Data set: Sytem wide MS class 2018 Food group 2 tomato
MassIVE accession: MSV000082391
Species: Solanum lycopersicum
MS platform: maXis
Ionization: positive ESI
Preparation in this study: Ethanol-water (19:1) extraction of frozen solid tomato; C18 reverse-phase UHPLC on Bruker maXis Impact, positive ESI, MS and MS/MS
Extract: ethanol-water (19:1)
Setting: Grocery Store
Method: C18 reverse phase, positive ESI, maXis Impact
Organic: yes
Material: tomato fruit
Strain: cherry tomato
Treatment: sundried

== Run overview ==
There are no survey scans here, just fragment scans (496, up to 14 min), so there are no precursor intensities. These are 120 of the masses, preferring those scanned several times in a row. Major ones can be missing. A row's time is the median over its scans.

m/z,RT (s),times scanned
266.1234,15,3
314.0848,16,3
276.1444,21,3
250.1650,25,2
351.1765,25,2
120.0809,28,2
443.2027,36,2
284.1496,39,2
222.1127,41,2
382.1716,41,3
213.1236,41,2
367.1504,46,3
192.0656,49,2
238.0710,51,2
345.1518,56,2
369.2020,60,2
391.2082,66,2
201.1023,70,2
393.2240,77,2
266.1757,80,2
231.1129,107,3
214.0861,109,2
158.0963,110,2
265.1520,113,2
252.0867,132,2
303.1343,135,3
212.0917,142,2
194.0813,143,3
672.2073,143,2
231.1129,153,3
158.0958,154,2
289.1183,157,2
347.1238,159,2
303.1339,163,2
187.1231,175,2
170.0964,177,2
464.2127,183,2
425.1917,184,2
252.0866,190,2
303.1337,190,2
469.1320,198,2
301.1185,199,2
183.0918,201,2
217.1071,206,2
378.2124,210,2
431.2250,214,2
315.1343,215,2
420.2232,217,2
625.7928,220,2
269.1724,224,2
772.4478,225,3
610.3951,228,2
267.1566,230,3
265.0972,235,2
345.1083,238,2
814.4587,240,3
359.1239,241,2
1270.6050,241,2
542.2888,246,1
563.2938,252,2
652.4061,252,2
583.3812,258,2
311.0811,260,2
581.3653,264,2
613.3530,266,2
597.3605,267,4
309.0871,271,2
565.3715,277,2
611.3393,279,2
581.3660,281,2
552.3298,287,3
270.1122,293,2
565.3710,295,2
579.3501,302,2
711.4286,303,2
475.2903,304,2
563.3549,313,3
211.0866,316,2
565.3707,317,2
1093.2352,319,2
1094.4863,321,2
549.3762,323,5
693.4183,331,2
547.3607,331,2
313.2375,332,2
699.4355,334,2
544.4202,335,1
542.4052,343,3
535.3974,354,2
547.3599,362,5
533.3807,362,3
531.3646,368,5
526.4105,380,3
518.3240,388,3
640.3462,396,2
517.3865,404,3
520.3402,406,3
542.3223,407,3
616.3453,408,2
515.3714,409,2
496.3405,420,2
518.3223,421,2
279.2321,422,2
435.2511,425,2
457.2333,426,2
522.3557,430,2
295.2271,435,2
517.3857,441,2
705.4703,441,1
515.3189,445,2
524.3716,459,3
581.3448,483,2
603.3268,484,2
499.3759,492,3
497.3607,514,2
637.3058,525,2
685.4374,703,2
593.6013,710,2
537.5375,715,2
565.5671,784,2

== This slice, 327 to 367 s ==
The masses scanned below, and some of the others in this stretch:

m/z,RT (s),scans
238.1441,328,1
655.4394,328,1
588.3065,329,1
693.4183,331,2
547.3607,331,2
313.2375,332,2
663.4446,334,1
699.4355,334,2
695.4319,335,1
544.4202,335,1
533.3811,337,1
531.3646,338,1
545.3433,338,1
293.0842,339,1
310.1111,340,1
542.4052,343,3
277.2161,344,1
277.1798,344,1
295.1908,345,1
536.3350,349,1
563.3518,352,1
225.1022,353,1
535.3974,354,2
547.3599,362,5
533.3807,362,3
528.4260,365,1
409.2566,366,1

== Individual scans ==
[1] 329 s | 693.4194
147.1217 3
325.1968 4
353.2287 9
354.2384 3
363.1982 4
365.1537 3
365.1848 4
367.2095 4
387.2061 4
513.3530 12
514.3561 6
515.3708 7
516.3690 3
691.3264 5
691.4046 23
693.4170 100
Tentative composition C36H62NaO11+.

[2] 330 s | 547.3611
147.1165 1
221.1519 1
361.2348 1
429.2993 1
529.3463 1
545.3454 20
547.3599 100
Tentative composition C30H52NaO7+.

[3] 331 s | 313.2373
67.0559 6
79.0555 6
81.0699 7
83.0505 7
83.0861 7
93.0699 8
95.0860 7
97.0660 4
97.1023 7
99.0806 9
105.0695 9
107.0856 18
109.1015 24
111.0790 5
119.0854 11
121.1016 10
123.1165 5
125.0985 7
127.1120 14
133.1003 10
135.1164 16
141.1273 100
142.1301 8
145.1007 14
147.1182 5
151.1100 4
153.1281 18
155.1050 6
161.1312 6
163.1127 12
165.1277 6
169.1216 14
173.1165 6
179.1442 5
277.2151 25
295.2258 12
The ion is C18H33O4+. Confidence 1.00.
Peaks:
- 81.0699 = C6H9+
- 83.0861 = C6H11+
- 93.0699 = C7H9+
- 95.0860 = C7H11+
- 99.0806 = C6H11O+
- 105.0695 = C8H9+
- 107.0856 = C8H11+
- 109.1015 = C8H13+
- 119.0854 = C9H11+
- 121.1016 = C9H13+
- 123.1165 = C9H15+
- 127.1120 = C8H15O+
- 133.1003 = C10H13+
- 135.1164 = C10H15+
- 141.1273 = C9H17O+
- 145.1007 = C11H13+
- 153.1281 = C10H17O+
- 163.1127 = C11H15O+
- 165.1277 = C11H17O+
- 169.1216 = C10H17O2+
- 173.1165 = C9H17O3+
- 295.2258 = C18H31O3+ (H2O lost)

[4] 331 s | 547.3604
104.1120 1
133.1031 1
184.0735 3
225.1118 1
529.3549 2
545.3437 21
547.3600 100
Tentative composition C30H52NaO7+.

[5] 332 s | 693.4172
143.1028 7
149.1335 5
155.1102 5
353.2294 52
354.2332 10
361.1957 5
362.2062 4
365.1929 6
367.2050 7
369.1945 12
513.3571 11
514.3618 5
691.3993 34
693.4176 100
Tentative composition C36H62NaO11+. A better scan would help confirm this. Confidence 0.72.
Peaks:
- 149.1335 = C11H17+
- 353.2294 = C18H34NaO5+
- 361.1957 = C28H25+
- 365.1929 = C18H30NaO6+
- 367.2050 = C27H27O+
- 513.3571 = C30H50NaO5+
- 693.4176 = C36H62NaO11+ precursor

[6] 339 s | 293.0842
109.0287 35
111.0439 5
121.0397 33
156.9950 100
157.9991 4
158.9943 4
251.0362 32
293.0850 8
4-((4-Isopropoxyphenyl)sulfonyl)phenol, CC(C)Oc1ccc(S(=O)(=O)c2ccc(O)cc2)cc1; C15H16O4S, [M+H]+. No standard was run. Confidence 0.90. Likely class: Benzene and substituted derivatives.
Peaks:
- 109.0287 = C6H5O2+
- 111.0439 = C6H7O2+
- 156.9950 = C6H5O3S+ (*S(=O)(=O)c1ccc(O)cc1)
- 293.0850 = C15H17O4S+ precursor
Structure candidates for C15H16O4S [M+H]+, most likely first:
- 90% 4-((4-Isopropoxyphenyl)sulfonyl)phenol, CC(C)Oc1ccc(S(=O)(=O)c2ccc(O)cc2)cc1
- 10% not listed

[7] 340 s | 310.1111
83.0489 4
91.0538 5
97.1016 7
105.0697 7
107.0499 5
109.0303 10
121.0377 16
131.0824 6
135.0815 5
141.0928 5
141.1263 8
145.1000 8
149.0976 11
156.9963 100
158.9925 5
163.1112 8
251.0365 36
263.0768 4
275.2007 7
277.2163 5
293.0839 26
Appears at about the same time as scan 6, and the two masses fit one molecule, C15H16O4S, as [M+H]+ there and [M+NH4]+ here. Tentatively 4-((4-Isopropoxyphenyl)sulfonyl)phenol, CC(C)Oc1ccc(S(=O)(=O)c2ccc(O)cc2)cc1 (C15H16O4S, [M+NH4]+). Another ion of the same compound would help confirm this. Confidence 0.52.
Peaks:
- 83.0489 = C5H7O+
- 91.0538 = C7H7+
- 97.1016 = C7H13+
- 105.0697 = C8H9+
- 107.0499 = C7H7O+
- 156.9963 = C6H5O3S+
- 163.1112 = C11H15O+
- 251.0365 = C12H11O4S+ (C3H9N lost)
- 293.0839 = C15H17O4S+ (NH3 lost)

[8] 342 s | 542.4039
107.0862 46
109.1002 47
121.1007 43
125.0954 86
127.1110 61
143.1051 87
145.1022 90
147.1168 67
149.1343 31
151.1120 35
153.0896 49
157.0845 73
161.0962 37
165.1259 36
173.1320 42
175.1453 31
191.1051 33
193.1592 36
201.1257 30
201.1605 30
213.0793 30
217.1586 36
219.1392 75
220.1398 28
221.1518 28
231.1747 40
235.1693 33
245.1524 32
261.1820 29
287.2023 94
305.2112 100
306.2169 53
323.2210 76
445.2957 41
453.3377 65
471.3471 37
Tentative composition C30H56NO7+. A better scan would help confirm this.

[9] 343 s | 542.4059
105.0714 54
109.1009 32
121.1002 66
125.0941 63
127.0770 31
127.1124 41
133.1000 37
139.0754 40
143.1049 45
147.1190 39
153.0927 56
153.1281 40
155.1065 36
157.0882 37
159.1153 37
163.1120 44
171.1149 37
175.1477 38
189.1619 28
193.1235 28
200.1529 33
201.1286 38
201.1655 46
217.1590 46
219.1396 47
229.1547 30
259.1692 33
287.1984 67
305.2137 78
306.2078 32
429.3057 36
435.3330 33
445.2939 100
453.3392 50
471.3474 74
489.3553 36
Tentative composition C30H56NO7+.

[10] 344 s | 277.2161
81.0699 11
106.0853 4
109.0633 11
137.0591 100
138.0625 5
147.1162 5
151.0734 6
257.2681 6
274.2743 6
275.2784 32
Ion C18H29O2+, likely [M+H]+ of C18H28O2; structure open. Confidence 0.77.
Peaks:
- 81.0699 = C6H9+
- 137.0591 = C8H9O2+
- 147.1162 = C11H15+
Structure candidates for C18H28O2 [M+H]+, most likely first:
- 27% 2-methyl-5-undecylcyclohexa-2,5-diene-1,4-dione, CCCCCCCCCCCC1=CC(=O)C(C)=CC1=O
- 6% CCCCCCCCCCCC1=CC(=O)C=C(C)C1=O (in silico)
- 67% not listed

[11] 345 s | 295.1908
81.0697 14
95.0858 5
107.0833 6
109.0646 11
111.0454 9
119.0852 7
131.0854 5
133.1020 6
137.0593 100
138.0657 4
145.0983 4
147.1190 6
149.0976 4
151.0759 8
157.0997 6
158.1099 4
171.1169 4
Tentative composition C17H27O4+. This spectrum alone may not be enough to confirm it. Confidence 0.54.
Peaks:
- 81.0697 = C6H9+
- 95.0858 = C7H11+
- 109.0646 = C7H9O+
- 119.0852 = C9H11+
- 131.0854 = C10H11+
- 133.1020 = C10H13+
- 137.0593 = C8H9O2+
- 151.0759 = C9H11O2+

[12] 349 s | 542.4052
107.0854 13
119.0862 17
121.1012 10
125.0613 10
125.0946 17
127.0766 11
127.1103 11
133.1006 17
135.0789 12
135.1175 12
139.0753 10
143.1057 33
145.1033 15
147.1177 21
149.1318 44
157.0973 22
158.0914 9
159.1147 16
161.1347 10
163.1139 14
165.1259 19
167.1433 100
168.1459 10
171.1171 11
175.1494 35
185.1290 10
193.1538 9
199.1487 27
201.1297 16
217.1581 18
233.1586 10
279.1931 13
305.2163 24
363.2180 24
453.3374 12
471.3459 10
The ion is C30H56NO7+. Confidence 0.91.
Peaks:
- 107.0854 = C8H11+
- 119.0862 = C9H11+
- 121.1012 = C9H13+
- 133.1006 = C10H13+
- 135.1175 = C10H15+
- 139.0753 = C8H11O2+
- 143.1057 = C8H15O2+
- 147.1177 = C11H15+
- 149.1318 = C11H17+
- 167.1433 = C11H19O+
- 171.1171 = C13H15+
- 199.1487 = C15H19+
- 217.1581 = C15H21O+
- 453.3374 = C30H45O3+
- 471.3459 = C30H47O4+

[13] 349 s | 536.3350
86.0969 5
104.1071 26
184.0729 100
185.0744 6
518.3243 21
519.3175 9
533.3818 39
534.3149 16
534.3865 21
Tentatively the lipid LPC 18:2;O (C26H50NO8P, [M+H]+). Confidence 0.88.
Peaks:
- 86.0969 = C5H12N+
- 104.1071 = C5H14NO+
- 184.0729 = C5H15NO4P+
- 518.3243 = C26H49NO7P+ (H2O lost)

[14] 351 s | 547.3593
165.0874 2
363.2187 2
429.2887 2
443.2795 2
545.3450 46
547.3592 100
Tentative composition C30H52NaO7+. A better scan would help confirm this.

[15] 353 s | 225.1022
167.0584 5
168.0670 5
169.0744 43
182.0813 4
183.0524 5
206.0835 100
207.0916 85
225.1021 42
The ion is C14H13N2O+. Confidence 1.00.
Peaks:
- 206.0835 = C14H10N2+•
- 207.0916 = C14H11N2+ (H2O lost)
- 225.1021 = C14H13N2O+ precursor

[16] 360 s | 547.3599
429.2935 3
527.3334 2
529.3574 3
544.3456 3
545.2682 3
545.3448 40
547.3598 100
Tentative composition C30H52NaO7+.

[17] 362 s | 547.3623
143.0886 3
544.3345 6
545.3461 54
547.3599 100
Tentative composition C30H52NaO7+. A better scan would help confirm this.

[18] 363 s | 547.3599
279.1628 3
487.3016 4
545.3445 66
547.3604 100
Tentative composition C30H52NaO7+. A better scan would help confirm this.

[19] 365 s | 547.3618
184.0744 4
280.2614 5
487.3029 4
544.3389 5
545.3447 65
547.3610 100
Tentative composition C30H52NaO7+. A better scan would help confirm this.

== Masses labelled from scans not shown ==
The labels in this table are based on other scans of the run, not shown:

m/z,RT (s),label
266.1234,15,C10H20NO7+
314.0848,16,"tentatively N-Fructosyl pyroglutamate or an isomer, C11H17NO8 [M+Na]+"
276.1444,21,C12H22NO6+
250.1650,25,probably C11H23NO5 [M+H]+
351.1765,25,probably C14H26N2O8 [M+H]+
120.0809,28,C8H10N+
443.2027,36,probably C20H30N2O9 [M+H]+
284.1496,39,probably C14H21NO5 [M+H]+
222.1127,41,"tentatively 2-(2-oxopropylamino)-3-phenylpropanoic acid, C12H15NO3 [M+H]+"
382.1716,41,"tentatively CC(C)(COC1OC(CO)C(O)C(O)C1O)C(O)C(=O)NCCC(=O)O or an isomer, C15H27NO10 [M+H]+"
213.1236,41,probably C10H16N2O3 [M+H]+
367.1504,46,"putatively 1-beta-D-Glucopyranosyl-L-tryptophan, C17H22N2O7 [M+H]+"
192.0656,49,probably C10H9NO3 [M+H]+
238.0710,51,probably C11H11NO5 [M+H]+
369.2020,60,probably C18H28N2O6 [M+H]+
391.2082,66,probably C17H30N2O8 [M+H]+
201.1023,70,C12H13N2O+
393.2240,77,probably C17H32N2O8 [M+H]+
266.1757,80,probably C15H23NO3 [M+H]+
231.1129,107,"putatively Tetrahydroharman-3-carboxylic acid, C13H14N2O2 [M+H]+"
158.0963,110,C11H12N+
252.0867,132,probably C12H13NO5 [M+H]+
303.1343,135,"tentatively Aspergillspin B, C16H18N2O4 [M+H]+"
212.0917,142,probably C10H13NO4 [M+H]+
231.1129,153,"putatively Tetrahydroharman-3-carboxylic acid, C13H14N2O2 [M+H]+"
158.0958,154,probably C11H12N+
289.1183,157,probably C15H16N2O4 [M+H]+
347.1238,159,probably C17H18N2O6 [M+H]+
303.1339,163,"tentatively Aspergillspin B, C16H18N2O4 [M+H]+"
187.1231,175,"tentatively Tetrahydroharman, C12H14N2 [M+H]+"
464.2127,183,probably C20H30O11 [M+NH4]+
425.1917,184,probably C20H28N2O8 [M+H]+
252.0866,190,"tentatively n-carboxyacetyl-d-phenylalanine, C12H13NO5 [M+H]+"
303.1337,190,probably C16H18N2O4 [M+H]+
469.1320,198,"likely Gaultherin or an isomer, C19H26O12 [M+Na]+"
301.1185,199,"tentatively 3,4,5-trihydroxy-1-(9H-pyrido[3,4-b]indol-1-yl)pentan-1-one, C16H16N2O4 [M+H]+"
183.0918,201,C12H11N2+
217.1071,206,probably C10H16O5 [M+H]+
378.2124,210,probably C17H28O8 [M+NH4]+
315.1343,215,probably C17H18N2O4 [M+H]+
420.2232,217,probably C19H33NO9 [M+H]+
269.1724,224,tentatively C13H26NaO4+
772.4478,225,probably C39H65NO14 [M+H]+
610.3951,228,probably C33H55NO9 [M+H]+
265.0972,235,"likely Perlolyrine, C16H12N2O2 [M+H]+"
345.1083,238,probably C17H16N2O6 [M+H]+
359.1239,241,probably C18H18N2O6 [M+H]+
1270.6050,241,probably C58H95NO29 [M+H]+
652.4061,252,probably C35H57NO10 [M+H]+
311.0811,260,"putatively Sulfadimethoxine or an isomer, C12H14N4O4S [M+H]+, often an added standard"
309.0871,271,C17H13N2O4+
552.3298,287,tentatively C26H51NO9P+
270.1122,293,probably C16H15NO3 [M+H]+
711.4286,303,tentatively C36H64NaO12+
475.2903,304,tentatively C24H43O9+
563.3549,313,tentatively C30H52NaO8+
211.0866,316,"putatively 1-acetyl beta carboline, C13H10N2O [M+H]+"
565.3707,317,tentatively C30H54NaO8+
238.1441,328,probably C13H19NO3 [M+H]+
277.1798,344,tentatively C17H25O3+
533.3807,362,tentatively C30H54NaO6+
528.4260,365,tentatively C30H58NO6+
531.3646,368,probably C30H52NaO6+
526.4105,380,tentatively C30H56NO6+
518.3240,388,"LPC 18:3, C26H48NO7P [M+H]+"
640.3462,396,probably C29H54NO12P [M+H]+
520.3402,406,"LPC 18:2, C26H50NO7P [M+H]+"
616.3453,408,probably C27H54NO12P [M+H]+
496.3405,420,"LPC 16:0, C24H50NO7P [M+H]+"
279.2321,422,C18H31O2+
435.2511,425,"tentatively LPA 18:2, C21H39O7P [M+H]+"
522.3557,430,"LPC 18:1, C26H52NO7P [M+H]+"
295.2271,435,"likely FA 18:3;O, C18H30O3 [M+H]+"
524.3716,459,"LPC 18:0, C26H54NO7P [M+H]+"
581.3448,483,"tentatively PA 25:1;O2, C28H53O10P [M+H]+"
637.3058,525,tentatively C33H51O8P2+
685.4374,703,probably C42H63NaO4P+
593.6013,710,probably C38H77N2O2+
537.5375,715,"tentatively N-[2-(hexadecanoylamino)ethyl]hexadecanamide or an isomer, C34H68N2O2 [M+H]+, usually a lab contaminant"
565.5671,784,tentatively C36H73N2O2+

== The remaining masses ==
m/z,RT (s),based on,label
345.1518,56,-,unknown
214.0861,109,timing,probably [M+H-NH3]+ of the molecule that gives 231.1129 (putatively Tetrahydroharman-3-carboxylic acid)
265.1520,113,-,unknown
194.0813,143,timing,probably [M+H-H2O]+ of the molecule that gives 212.0917 (C10H13NO4)
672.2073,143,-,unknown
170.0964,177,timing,probably [M+H-NH3]+ of the molecule that gives 187.1231 (tentatively Tetrahydroharman)
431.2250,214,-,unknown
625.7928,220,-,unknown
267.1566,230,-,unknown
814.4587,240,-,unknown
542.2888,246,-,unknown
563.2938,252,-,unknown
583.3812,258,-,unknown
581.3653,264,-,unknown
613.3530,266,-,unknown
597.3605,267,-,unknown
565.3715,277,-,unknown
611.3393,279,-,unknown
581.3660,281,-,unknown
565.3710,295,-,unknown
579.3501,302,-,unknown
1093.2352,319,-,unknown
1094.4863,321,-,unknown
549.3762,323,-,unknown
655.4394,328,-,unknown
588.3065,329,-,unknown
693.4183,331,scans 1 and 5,tentatively C36H62NaO11+
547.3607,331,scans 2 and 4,tentatively C30H52NaO7+
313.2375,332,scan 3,C18H33O4+
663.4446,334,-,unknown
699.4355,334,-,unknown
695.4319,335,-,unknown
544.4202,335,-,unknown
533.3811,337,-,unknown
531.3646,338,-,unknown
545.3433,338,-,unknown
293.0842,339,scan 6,"4-((4-Isopropoxyphenyl)sulfonyl)phenol, C15H16O4S [M+H]+, usually a lab contaminant"
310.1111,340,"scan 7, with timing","probably [M+NH4]+ of the molecule that gives 293.0842 (4-((4-Isopropoxyphenyl)sulfonyl)phenol), usually a lab contaminant"
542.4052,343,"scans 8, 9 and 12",tentatively C30H56NO7+
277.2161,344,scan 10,probably C18H28O2 [M+H]+
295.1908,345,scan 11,tentatively C17H27O4+
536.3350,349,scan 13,"tentatively LPC 18:2;O, C26H50NO8P [M+H]+"
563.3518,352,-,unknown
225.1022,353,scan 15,C14H13N2O+
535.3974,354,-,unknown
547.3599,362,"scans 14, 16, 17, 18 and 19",tentatively C30H52NaO7+
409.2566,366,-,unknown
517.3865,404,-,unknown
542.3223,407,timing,probably [M+Na]+ of the molecule that gives 520.3402 (LPC 18:2)
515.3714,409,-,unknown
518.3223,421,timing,probably [M+Na]+ of the molecule that gives 496.3405 (LPC 16:0)
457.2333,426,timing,probably [M+Na]+ of the molecule that gives 435.2511 (tentatively LPA 18:2)
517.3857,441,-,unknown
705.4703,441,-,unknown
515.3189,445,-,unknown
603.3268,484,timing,probably [M+Na]+ of the molecule that gives 581.3448 (tentatively PA 25:1;O2)
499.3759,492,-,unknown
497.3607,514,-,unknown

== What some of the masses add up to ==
- At 107 s, 2 masses probably come from one molecule, putatively Tetrahydroharman-3-carboxylic acid (C13H14N2O2): 231.1129 [M+H]+ and 214.0861 [M+H-NH3]+.
- At 142 s, 2 masses probably come from one molecule, C10H13NO4: 212.0917 [M+H]+ and 194.0813 [M+H-H2O]+.
- At 175 s, 2 masses probably come from one molecule, tentatively Tetrahydroharman (C12H14N2): 187.1231 [M+H]+ and 170.0964 [M+H-NH3]+.
- At 339 s, 2 masses probably come from one molecule, 4-((4-Isopropoxyphenyl)sulfonyl)phenol (C15H16O4S), usually a lab contaminant: 293.0842 [M+H]+ and 310.1111 [M+NH4]+.
- At 406 s, 2 masses probably come from one molecule, LPC 18:2 (C26H50NO7P): 520.3402 [M+H]+ and 542.3223 [M+Na]+.
- At 420 s, 2 masses probably come from one molecule, LPC 16:0 (C24H50NO7P): 496.3405 [M+H]+ and 518.3223 [M+Na]+.
- At 425 s, 2 masses probably come from one molecule, tentatively LPA 18:2 (C21H39O7P): 435.2511 [M+H]+ and 457.2333 [M+Na]+.
- At 483 s, 2 masses probably come from one molecule, tentatively PA 25:1;O2 (C28H53O10P): 581.3448 [M+H]+ and 603.3268 [M+Na]+.